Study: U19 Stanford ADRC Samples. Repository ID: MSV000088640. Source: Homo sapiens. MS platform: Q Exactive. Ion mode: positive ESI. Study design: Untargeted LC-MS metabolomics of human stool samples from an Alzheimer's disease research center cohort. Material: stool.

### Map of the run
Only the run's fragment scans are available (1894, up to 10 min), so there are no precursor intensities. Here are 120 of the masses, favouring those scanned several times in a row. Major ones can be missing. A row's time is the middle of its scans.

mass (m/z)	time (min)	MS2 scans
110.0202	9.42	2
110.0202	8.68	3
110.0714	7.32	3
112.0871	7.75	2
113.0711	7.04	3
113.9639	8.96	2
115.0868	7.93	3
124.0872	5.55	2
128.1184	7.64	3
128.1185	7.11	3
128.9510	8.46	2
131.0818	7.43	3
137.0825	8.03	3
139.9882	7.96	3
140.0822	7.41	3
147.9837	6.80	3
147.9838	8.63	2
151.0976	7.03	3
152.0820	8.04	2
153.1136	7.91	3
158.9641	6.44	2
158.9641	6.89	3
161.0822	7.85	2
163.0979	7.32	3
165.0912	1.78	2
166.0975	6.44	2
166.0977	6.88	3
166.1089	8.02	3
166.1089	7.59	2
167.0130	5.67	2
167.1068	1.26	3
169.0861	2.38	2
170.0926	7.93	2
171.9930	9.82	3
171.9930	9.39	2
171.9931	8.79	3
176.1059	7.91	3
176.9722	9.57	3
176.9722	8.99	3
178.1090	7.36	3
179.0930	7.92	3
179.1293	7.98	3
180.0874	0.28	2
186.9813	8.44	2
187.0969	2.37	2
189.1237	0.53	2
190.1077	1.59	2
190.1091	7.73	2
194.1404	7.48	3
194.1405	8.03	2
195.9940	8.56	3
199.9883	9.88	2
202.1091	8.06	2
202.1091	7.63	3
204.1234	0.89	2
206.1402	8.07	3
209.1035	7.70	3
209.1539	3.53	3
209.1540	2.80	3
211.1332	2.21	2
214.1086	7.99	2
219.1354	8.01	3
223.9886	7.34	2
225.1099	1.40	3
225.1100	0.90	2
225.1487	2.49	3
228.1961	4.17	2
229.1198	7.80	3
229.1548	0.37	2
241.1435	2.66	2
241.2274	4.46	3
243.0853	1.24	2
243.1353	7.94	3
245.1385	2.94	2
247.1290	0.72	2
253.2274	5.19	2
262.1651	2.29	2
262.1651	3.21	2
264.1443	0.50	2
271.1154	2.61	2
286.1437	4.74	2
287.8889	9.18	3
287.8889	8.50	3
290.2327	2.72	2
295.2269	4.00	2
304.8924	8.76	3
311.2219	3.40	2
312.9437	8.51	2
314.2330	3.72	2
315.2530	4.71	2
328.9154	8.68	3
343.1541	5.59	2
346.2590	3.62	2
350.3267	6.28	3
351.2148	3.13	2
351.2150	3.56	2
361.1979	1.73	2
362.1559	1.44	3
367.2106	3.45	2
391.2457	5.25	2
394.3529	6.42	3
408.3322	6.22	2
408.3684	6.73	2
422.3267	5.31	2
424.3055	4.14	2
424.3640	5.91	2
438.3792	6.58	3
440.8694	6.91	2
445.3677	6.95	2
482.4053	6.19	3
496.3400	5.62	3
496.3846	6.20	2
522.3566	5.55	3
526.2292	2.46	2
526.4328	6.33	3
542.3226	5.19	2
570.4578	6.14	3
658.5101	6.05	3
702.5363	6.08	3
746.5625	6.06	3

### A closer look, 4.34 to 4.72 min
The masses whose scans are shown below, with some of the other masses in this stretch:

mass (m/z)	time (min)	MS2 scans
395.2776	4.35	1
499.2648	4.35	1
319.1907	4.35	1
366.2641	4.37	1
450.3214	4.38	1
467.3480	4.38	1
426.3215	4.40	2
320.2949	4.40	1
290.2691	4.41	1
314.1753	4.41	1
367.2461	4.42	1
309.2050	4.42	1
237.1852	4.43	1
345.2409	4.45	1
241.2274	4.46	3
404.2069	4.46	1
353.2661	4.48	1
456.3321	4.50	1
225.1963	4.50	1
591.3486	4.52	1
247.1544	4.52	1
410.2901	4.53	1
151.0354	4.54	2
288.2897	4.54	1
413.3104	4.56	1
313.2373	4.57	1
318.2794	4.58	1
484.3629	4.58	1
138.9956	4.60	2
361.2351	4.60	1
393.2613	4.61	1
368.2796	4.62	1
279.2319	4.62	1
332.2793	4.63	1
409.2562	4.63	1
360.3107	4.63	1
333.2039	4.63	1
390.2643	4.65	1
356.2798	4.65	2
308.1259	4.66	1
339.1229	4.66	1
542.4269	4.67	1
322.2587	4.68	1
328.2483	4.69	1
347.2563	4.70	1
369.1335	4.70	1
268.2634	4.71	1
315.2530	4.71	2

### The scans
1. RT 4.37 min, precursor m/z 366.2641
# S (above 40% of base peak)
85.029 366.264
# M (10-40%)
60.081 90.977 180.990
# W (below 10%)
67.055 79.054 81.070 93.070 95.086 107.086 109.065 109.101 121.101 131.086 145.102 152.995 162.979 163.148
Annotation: A weak lead: CAR 14:3, C21H35NO4, [M+H]+. Estimated probability 0.66.
Peak assignments: 366.264 = C21H36NO4+ (precursor) | 163.148 = C12H19+ | 145.102 = C11H13+ | 131.086 = C10H11+ | 121.101 = C9H13+ | 109.101 = C8H13+ | 109.065 = C7H9O+ | 107.086 = C8H11+ | 95.086 = C7H11+ | 93.070 = C7H9+ | 85.029 = C4H5O2+ | 81.070 = C6H9+ | 79.054 = C6H7+ | 67.055 = C5H7+ | 60.081 = C3H10N+

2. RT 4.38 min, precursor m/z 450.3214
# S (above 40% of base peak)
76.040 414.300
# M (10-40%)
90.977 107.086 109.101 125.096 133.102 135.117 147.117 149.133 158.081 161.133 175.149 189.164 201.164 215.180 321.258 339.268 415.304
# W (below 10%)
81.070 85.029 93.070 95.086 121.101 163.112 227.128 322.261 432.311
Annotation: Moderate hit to Glycoursodeoxycholic acid, CC(CCC(=O)NCC(=O)O)C1CCC2C3C(O)CC4CC(O)CCC4(C)C3CCC12C; C26H43NO5 as [M+H]+. The formula is firmer than the structure. The spectrum does not separate it from glycodeoxycholic acid (CC(CCC(=O)NCC(=O)O)C1CCC2C3CCC4CC(O)CCC4(C)C3CC(O)C12C).
Peak assignments: 432.311 = C26H42NO4+ (loss of H2O) | 414.300 = C26H40NO3+ (loss of 2 H2O) | 339.268 = C24H35O+ | 321.258 = C24H33+ | 215.180 = C16H23+ | 201.164 = C15H21+ | 189.164 = C14H21+ | 175.149 = C13H19+ | 163.112 = C11H15O+ | 161.133 = C12H17+ | 158.081 = C7H12NO3+ | 149.133 = C11H17+ | 147.117 = C11H15+ | 135.117 = C10H15+ | 133.102 = C10H13+ | 121.101 = C9H13+ | 109.101 = C8H13+ | 107.086 = C8H11+ | 95.086 = C7H11+ | 93.070 = C7H9+ | 81.070 = C6H9+ | 76.040 = C2H6NO2+

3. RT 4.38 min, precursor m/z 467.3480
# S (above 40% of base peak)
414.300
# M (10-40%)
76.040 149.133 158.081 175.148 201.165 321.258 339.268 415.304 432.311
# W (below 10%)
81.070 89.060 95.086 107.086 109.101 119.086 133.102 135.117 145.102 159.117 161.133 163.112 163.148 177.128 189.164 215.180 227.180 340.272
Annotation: Comes out with scan 2, and together they fit one molecule, C26H43NO5, as [M+H]+ there and [M+NH4]+ here. [M+NH4]+ of C26H43NO5; probably Glycoursodeoxycholic acid, CC(CCC(=O)NCC(=O)O)C1CCC2C3C(O)CC4CC(O)CCC4(C)C3CCC12C or a near isomer. Estimated probability 0.82.
Peak assignments: 432.311 = C26H42NO4+ (loss of H2O + NH3) | 414.300 = C26H40NO3+ (loss of 2 H2O + NH3) | 339.268 = C24H35O+ | 321.258 = C24H33+ | 227.180 = C17H23+ | 215.180 = C16H23+ | 201.165 = C15H21+ | 189.164 = C14H21+ | 177.128 = C12H17O+ | 175.148 = C13H19+ | 163.148 = C12H19+ | 163.112 = C11H15O+ | 161.133 = C12H17+ | 159.117 = C12H15+ | 158.081 = C7H12NO3+ | 149.133 = C11H17+ | 145.102 = C11H13+ | 135.117 = C10H15+ | 133.102 = C10H13+ | 119.086 = C9H11+ | 109.101 = C8H13+ | 107.086 = C8H11+ | 95.086 = C7H11+ | 81.070 = C6H9+ | 76.040 = C2H6NO2+

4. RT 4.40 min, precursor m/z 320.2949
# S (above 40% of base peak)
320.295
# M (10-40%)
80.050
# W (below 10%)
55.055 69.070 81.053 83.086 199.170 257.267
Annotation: Likely formula C21H38NO ([M]+, ion C21H38NO+). Estimated probability 0.84.
Peak assignments: 320.295 = C21H38NO+ (precursor) | 83.086 = C6H11+ | 80.050 = C5H6N+ | 69.070 = C5H9+ | 55.055 = C4H7+
Chance of each structure for C21H38NO [M]+: 16-pyridin-1-ium-1-ylhexadecan-1-ol, OCCCCCCCCCCCCCCCC[n+]1ccccc1 (16%) | other (84%)

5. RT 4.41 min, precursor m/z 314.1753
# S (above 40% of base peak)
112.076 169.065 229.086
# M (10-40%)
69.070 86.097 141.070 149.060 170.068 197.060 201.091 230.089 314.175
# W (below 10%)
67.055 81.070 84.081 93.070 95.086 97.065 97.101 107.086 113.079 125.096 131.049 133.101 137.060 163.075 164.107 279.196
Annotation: The ion is C19H24NO3+. Estimated probability 1.00.
Peak assignments: 314.175 = C19H24NO3+ (precursor) | 229.086 = C14H13O3+ (loss of C5H11N) | 201.091 = C13H13O2+ | 197.060 = C13H9O2+ | 169.065 = C12H9O+ | 164.107 = C10H14NO+ | 163.075 = C10H11O2+ | 149.060 = C9H9O2+ | 141.070 = C11H9+ | 137.060 = C8H9O2+ | 133.101 = C10H13+ | 131.049 = C9H7O+ | 125.096 = C8H13O+ | 112.076 = C6H10NO+ | 107.086 = C8H11+ | 97.101 = C7H13+ | 97.065 = C6H9O+ | 95.086 = C7H11+ | 93.070 = C7H9+ | 86.097 = C5H12N+ | 84.081 = C5H10N+ | 81.070 = C6H9+ | 69.070 = C5H9+ | 67.055 = C5H7+

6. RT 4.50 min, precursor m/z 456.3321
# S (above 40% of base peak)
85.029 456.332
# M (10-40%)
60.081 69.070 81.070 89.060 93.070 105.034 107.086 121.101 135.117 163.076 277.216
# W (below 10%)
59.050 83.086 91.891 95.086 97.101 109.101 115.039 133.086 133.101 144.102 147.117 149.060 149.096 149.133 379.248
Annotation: [M+H]+ of CAR 18:2;O2, C25H45NO6 (rule-based lipid annotation).
Peak assignments: 456.332 = C25H46NO6+ (precursor) | 379.248 = C22H35O5+ | 277.216 = C18H29O2+ | 163.076 = C10H11O2+ | 149.133 = C11H17+ | 149.096 = C10H13O+ | 149.060 = C9H9O2+ | 147.117 = C11H15+ | 144.102 = C7H14NO2+ | 135.117 = C10H15+ | 133.101 = C10H13+ | 121.101 = C9H13+ | 115.039 = C5H7O3+ | 109.101 = C8H13+ | 107.086 = C8H11+ | 105.034 = C7H5O+ | 97.101 = C7H13+ | 95.086 = C7H11+ | 93.070 = C7H9+ | 85.029 = C4H5O2+ | 83.086 = C6H11+ | 81.070 = C6H9+ | 69.070 = C5H9+ | 60.081 = C3H10N+ | 59.050 = C3H7O+

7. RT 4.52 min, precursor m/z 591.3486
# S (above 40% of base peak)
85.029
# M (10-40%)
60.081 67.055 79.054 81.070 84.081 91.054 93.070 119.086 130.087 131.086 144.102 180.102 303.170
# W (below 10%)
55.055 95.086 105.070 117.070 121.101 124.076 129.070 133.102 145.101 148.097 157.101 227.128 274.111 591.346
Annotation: Tentative formulas, best first: C28H51N2O11+, score 0.54. If C28H51N2O11+: fragments: 303.170 C17H23N2O3+, 227.128 C12H19O4+, 180.102 C10H14NO2+, 157.101 C12H13+, 148.097 C6H14NO3+, 145.101 C11H13+, 144.102 C7H14NO2+, 133.102 C10H13+, 131.086 C10H11+, 130.087 C6H12NO2+, 129.070 C10H9+, 124.076 C7H10NO+, 121.101 C9H13+, 119.086 C9H11+, 117.070 C9H9+, 105.070 C8H9+, 95.086 C7H11+, 93.070 C7H9+, 91.054 C7H7+, 85.029 C4H5O2+, 84.081 C5H10N+, 81.070 C6H9+, 79.054 C6H7+, 67.055 C5H7+, 60.081 C3H10N+, 55.055 C4H7+.

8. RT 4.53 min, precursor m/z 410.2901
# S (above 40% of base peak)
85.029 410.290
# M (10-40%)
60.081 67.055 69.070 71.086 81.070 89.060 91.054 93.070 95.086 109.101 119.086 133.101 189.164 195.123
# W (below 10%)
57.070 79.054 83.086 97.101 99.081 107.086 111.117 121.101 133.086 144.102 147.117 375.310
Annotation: [M+H]+ of CAR 16:3;O, C23H39NO5 (rule-based lipid annotation). Only the carbons, unsaturation and extra oxygens of the chain are known.
Peak assignments: 410.290 = C23H40NO5+ (precursor) | 195.123 = C8H19O5+ | 189.164 = C14H21+ | 147.117 = C11H15+ | 144.102 = C7H14NO2+ | 133.101 = C10H13+ | 121.101 = C9H13+ | 119.086 = C9H11+ | 111.117 = C8H15+ | 109.101 = C8H13+ | 107.086 = C8H11+ | 99.081 = C6H11O+ | 97.101 = C7H13+ | 95.086 = C7H11+ | 93.070 = C7H9+ | 91.054 = C7H7+ | 85.029 = C4H5O2+ | 83.086 = C6H11+ | 81.070 = C6H9+ | 79.054 = C6H7+ | 71.086 = C5H11+ | 69.070 = C5H9+ | 67.055 = C5H7+ | 60.081 = C3H10N+ | 57.070 = C4H9+

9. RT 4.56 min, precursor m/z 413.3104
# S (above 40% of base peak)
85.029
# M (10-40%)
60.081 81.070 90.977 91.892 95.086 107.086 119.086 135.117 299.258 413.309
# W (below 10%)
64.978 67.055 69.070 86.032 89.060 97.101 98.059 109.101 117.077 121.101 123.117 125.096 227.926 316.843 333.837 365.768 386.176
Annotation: By mass alone: 135.117 C10H15+, 125.096 C8H13O+, 123.117 C9H15+, 121.101 C9H13+, 119.086 C9H11+, 109.101 C8H13+, 107.086 C8H11+, 97.101 C7H13+, 95.086 C7H11+, 89.060 C4H9O2+, 85.029 C4H5O2+, 81.070 C6H9+, 69.070 C5H9+, 67.055 C5H7+, 60.081 C3H10N+.

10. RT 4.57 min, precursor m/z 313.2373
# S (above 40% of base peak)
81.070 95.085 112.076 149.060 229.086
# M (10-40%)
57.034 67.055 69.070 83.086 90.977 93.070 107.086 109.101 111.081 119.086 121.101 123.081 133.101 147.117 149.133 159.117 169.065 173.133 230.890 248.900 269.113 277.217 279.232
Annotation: Likely formula C18H32O4 ([M+H]+, ion C18H33O4+). Estimated probability 0.85.
Peak assignments: 277.217 = C18H29O2+ (loss of 2 H2O) | 159.117 = C12H15+ | 149.133 = C11H17+ | 149.060 = C9H9O2+ | 147.117 = C11H15+ | 133.101 = C10H13+ | 123.081 = C8H11O+ | 121.101 = C9H13+ | 119.086 = C9H11+ | 111.081 = C7H11O+ | 109.101 = C8H13+ | 107.086 = C8H11+ | 95.085 = C7H11+ | 93.070 = C7H9+ | 83.086 = C6H11+ | 81.070 = C6H9+ | 69.070 = C5H9+ | 67.055 = C5H7+ | 57.034 = C3H5O+

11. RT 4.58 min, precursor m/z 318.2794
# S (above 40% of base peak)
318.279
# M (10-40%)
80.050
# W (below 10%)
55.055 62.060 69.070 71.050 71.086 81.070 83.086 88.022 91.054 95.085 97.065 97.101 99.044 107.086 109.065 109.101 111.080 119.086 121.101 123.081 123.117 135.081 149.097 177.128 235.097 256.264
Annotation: The ion is C21H36NO+. Estimated probability 0.97.
Peak assignments: 318.279 = C21H36NO+ (precursor) | 177.128 = C12H17O+ | 149.097 = C10H13O+ | 135.081 = C9H11O+ | 123.117 = C9H15+ | 123.081 = C8H11O+ | 121.101 = C9H13+ | 119.086 = C9H11+ | 111.080 = C7H11O+ | 109.101 = C8H13+ | 109.065 = C7H9O+ | 107.086 = C8H11+ | 97.101 = C7H13+ | 97.065 = C6H9O+ | 95.085 = C7H11+ | 91.054 = C7H7+ | 83.086 = C6H11+ | 81.070 = C6H9+ | 80.050 = C5H6N+ | 71.086 = C5H11+ | 71.050 = C4H7O+ | 69.070 = C5H9+ | 62.060 = C2H8NO+ | 55.055 = C4H7+

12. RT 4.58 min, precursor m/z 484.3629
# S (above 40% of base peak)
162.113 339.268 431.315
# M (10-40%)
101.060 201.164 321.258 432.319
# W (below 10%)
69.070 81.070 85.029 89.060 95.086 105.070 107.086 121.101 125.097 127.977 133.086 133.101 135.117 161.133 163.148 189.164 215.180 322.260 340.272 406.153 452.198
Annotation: Ion formula probably C27H50NO6+. Estimated probability 0.58.
Peak assignments: 431.315 = C27H43O4+ (loss of 2 H2O + NH3) | 339.268 = C24H35O+ | 321.258 = C24H33+ | 215.180 = C16H23+ | 201.164 = C15H21+ | 189.164 = C14H21+ | 163.148 = C12H19+ | 162.113 = C7H16NO3+ | 161.133 = C12H17+ | 135.117 = C10H15+ | 133.101 = C10H13+ | 125.097 = C8H13O+ | 121.101 = C9H13+ | 107.086 = C8H11+ | 105.070 = C8H9+ | 101.060 = C5H9O2+ | 95.086 = C7H11+ | 85.029 = C4H5O2+ | 81.070 = C6H9+ | 69.070 = C5H9+

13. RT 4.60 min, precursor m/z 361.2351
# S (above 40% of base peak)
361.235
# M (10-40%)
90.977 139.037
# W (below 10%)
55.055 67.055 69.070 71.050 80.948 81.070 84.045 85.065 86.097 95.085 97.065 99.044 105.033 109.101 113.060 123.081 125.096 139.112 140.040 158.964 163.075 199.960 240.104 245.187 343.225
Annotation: Ion formula probably C20H34NaO4+. Estimated probability 0.81.
Peak assignments: 361.235 = C20H34NaO4+ (precursor) | 343.225 = C20H32NaO3+ (loss of H2O) | 245.187 = C15H26NaO+ | 163.075 = C10H11O2+ | 139.112 = C9H15O+ | 139.037 = C5H8NaO3+ | 125.096 = C8H13O+ | 123.081 = C8H11O+ | 113.060 = C6H9O2+ | 109.101 = C8H13+ | 105.033 = C7H5O+ | 99.044 = C5H7O2+ | 97.065 = C6H9O+ | 95.085 = C7H11+ | 85.065 = C5H9O+ | 81.070 = C6H9+ | 71.050 = C4H7O+ | 69.070 = C5H9+ | 67.055 = C5H7+ | 55.055 = C4H7+

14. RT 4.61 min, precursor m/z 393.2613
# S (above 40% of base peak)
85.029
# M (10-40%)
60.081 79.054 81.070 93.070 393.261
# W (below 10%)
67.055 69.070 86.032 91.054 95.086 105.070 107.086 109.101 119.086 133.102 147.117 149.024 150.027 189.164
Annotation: Likely formula C21H38O5 ([M+Na]+, ion C21H38NaO5+). This scan alone may not settle the call. Estimated probability 0.92.
Peak assignments: 393.261 = C21H38NaO5+ (precursor) | 189.164 = C14H21+ | 147.117 = C11H15+ | 133.102 = C10H13+ | 119.086 = C9H11+ | 109.101 = C8H13+ | 107.086 = C8H11+ | 105.070 = C8H9+ | 95.086 = C7H11+ | 93.070 = C7H9+ | 91.054 = C7H7+ | 85.029 = C4H5O2+ | 81.070 = C6H9+ | 79.054 = C6H7+ | 69.070 = C5H9+ | 67.055 = C5H7+
Chance of each structure for C21H38O5 [M+Na]+: 1,4r-diacetoxy-2r-hydroxy-n-heptadeca-16-ene, C=CCCCCCCCCCCCC(CC(O)COC(C)=O)OC(C)=O (5%) | [(2R,4R)-2-acetyloxy-1-hydroxyheptadec-16-en-4-yl] acetate, C=CCCCCCCCCCCCC(CC(CO)OC(C)=O)OC(C)=O (3%) | other (92%)

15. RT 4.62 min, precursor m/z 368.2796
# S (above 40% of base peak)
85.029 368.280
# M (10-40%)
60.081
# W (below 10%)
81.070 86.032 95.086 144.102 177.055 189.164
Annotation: [M+H]+ of CAR 14:2, C21H37NO4 (rule-based lipid annotation). The chain is known only by its carbons and double bonds.
Peak assignments: 368.280 = C21H38NO4+ (precursor) | 189.164 = C14H21+ | 177.055 = C10H9O3+ | 144.102 = C7H14NO2+ | 95.086 = C7H11+ | 85.029 = C4H5O2+ | 81.070 = C6H9+ | 60.081 = C3H10N+

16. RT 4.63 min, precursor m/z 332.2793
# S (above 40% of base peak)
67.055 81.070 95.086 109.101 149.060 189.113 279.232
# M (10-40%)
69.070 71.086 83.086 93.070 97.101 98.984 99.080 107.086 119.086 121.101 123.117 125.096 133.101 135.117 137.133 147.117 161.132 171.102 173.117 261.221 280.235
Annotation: Likely formula C18H34O4 ([M+NH4]+, ion C18H38NO4+). Estimated probability 0.94.
Peak assignments: 279.232 = C18H31O2+ (loss of 2 H2O + NH3) | 261.221 = C18H29O+ | 189.113 = C9H17O4+ | 173.117 = C9H17O3+ | 171.102 = C9H15O3+ | 161.132 = C12H17+ | 147.117 = C11H15+ | 137.133 = C10H17+ | 135.117 = C10H15+ | 133.101 = C10H13+ | 125.096 = C8H13O+ | 123.117 = C9H15+ | 121.101 = C9H13+ | 119.086 = C9H11+ | 109.101 = C8H13+ | 107.086 = C8H11+ | 99.080 = C6H11O+ | 97.101 = C7H13+ | 95.086 = C7H11+ | 93.070 = C7H9+ | 83.086 = C6H11+ | 81.070 = C6H9+ | 71.086 = C5H11+ | 69.070 = C5H9+ | 67.055 = C5H7+

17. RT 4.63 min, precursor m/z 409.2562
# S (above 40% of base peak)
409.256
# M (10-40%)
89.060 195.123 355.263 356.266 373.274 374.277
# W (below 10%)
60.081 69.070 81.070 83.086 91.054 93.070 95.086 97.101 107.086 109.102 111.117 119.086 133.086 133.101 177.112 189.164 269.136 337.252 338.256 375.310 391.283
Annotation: Ion formula probably C21H38NaO6+. Another ion of the same compound would help confirm this. Estimated probability 0.67.
Peak assignments: 409.256 = C21H38NaO6+ (precursor) | 269.136 = C12H22NaO5+ | 195.123 = C8H19O5+ | 189.164 = C14H21+ | 133.101 = C10H13+ | 119.086 = C9H11+ | 111.117 = C8H15+ | 109.102 = C8H13+ | 107.086 = C8H11+ | 97.101 = C7H13+ | 95.086 = C7H11+ | 93.070 = C7H9+ | 91.054 = C7H7+ | 83.086 = C6H11+ | 81.070 = C6H9+ | 69.070 = C5H9+

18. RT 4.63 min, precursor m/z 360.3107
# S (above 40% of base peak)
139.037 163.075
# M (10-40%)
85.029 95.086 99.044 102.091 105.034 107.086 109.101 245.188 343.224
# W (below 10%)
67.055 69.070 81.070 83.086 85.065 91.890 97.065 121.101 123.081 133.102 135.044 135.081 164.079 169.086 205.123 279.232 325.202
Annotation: Ion formula probably C20H42NO4+. This scan alone may not settle the call.

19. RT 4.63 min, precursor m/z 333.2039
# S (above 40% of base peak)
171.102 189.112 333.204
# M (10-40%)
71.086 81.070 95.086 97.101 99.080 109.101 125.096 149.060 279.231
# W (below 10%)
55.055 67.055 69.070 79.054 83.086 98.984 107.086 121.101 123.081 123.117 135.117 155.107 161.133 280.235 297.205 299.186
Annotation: Ion formula probably C18H30NaO4+. This scan alone may not settle the call. Estimated probability 0.67.
Peak assignments: 333.204 = C18H30NaO4+ (precursor) | 189.112 = C9H17O4+ | 171.102 = C9H15O3+ | 161.133 = C12H17+ | 155.107 = C9H15O2+ | 149.060 = C9H9O2+ | 135.117 = C10H15+ | 125.096 = C8H13O+ | 123.117 = C9H15+ | 123.081 = C8H11O+ | 121.101 = C9H13+ | 109.101 = C8H13+ | 107.086 = C8H11+ | 99.080 = C6H11O+ | 97.101 = C7H13+ | 95.086 = C7H11+ | 83.086 = C6H11+ | 81.070 = C6H9+ | 79.054 = C6H7+ | 71.086 = C5H11+ | 69.070 = C5H9+ | 67.055 = C5H7+ | 55.055 = C4H7+

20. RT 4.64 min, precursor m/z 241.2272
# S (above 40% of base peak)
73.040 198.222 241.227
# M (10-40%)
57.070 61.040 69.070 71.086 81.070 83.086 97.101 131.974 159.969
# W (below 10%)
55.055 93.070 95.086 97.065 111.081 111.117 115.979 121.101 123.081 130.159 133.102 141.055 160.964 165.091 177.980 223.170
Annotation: Ion formula probably C14H29N2O+. Estimated probability 0.59.
Peak assignments: 241.227 = C14H29N2O+ (precursor) | 198.222 = C13H28N+ (loss of HNCO) | 130.159 = C8H20N+ | 123.081 = C8H11O+ | 121.101 = C9H13+ | 111.117 = C8H15+ | 111.081 = C7H11O+ | 97.101 = C7H13+ | 97.065 = C6H9O+ | 95.086 = C7H11+ | 93.070 = C7H9+ | 83.086 = C6H11+ | 81.070 = C6H9+ | 73.040 = C2H5N2O+ | 71.086 = C5H11+ | 69.070 = C5H9+ | 57.070 = C4H9+ | 55.055 = C4H7+

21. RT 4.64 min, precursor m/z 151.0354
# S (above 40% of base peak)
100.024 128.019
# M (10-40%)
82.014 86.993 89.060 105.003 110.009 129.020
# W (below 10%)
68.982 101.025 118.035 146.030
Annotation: Probably not a sample metabolite as such: magnesium adduct ion, MgC5H7N2O2+. Estimated probability 0.79.

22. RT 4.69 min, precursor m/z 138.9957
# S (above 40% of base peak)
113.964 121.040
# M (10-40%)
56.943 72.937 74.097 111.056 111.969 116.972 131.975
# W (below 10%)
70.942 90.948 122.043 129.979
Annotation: Likely inorganic or metal-containing ion. Estimated probability 0.80.

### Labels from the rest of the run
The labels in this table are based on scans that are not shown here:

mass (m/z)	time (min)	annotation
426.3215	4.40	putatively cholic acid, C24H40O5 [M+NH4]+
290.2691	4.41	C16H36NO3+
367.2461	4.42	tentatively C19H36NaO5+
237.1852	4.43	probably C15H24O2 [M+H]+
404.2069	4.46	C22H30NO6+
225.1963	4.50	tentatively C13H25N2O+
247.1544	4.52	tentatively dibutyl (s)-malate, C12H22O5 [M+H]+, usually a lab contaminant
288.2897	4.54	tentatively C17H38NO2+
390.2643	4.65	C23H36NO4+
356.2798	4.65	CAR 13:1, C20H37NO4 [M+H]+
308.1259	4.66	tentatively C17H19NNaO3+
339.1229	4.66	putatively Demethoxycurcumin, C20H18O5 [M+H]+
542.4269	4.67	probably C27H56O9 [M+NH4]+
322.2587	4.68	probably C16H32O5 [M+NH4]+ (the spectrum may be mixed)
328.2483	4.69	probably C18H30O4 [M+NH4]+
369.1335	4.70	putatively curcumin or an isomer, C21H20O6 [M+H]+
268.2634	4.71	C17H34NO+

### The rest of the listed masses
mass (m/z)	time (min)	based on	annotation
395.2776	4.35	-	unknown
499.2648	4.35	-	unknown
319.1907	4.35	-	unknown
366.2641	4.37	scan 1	tentatively CAR 14:3, C21H35NO4 [M+H]+
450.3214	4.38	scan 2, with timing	probably [M+H]+ of the molecule that gives 467.3480 (likely Glycoursodeoxycholic acid or an isomer)
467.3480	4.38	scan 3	likely Glycoursodeoxycholic acid or an isomer, C26H43NO5 [M+NH4]+
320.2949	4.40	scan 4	probably C21H38NO [M]+
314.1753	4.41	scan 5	C19H24NO3+
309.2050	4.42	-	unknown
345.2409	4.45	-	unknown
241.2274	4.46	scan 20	tentatively C14H29N2O+
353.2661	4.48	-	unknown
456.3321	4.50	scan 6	CAR 18:2;O2, C25H45NO6 [M+H]+
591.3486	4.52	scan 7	unknown
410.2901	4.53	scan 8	CAR 16:3;O, C23H39NO5 [M+H]+
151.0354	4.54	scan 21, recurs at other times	probably a magnesium adduct ion (perhaps background, or a peak's tail)
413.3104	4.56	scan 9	unknown
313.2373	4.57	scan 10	probably C18H32O4 [M+H]+
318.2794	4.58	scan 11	C21H36NO+
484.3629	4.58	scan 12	tentatively C27H50NO6+
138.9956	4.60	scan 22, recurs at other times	probably an inorganic or metal-containing ion (perhaps background, or a peak's tail)
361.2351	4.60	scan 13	tentatively C20H34NaO4+
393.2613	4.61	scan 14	probably C21H38O5 [M+Na]+
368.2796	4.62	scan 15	CAR 14:2, C21H37NO4 [M+H]+
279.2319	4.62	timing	probably [M+H-2H2O]+ of the molecule that gives 332.2793 (C18H34O4)
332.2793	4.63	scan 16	probably C18H34O4 [M+NH4]+
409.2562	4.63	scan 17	tentatively C21H38NaO6+
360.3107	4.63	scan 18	tentatively C20H42NO4+
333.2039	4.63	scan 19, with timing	probably [M+Na]+ of the molecule that gives 328.2483 (C18H30O4)
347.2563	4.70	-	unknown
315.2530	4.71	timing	probably [M+H]+ of the molecule that gives 332.2793 (C18H34O4)

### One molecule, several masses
- At 4.38 min, 2 masses probably come from one molecule, likely Glycoursodeoxycholic acid or an isomer (C26H43NO5): 467.3480 [M+NH4]+ and 450.3214 [M+H]+.
- At 4.63 min, 3 masses probably come from one molecule, C18H34O4: 332.2793 [M+NH4]+, 315.2530 [M+H]+ and 279.2319 [M+H-2H2O]+.
- At 4.69 min, 2 masses probably come from one molecule, C18H30O4: 328.2483 [M+NH4]+ and 333.2039 [M+Na]+.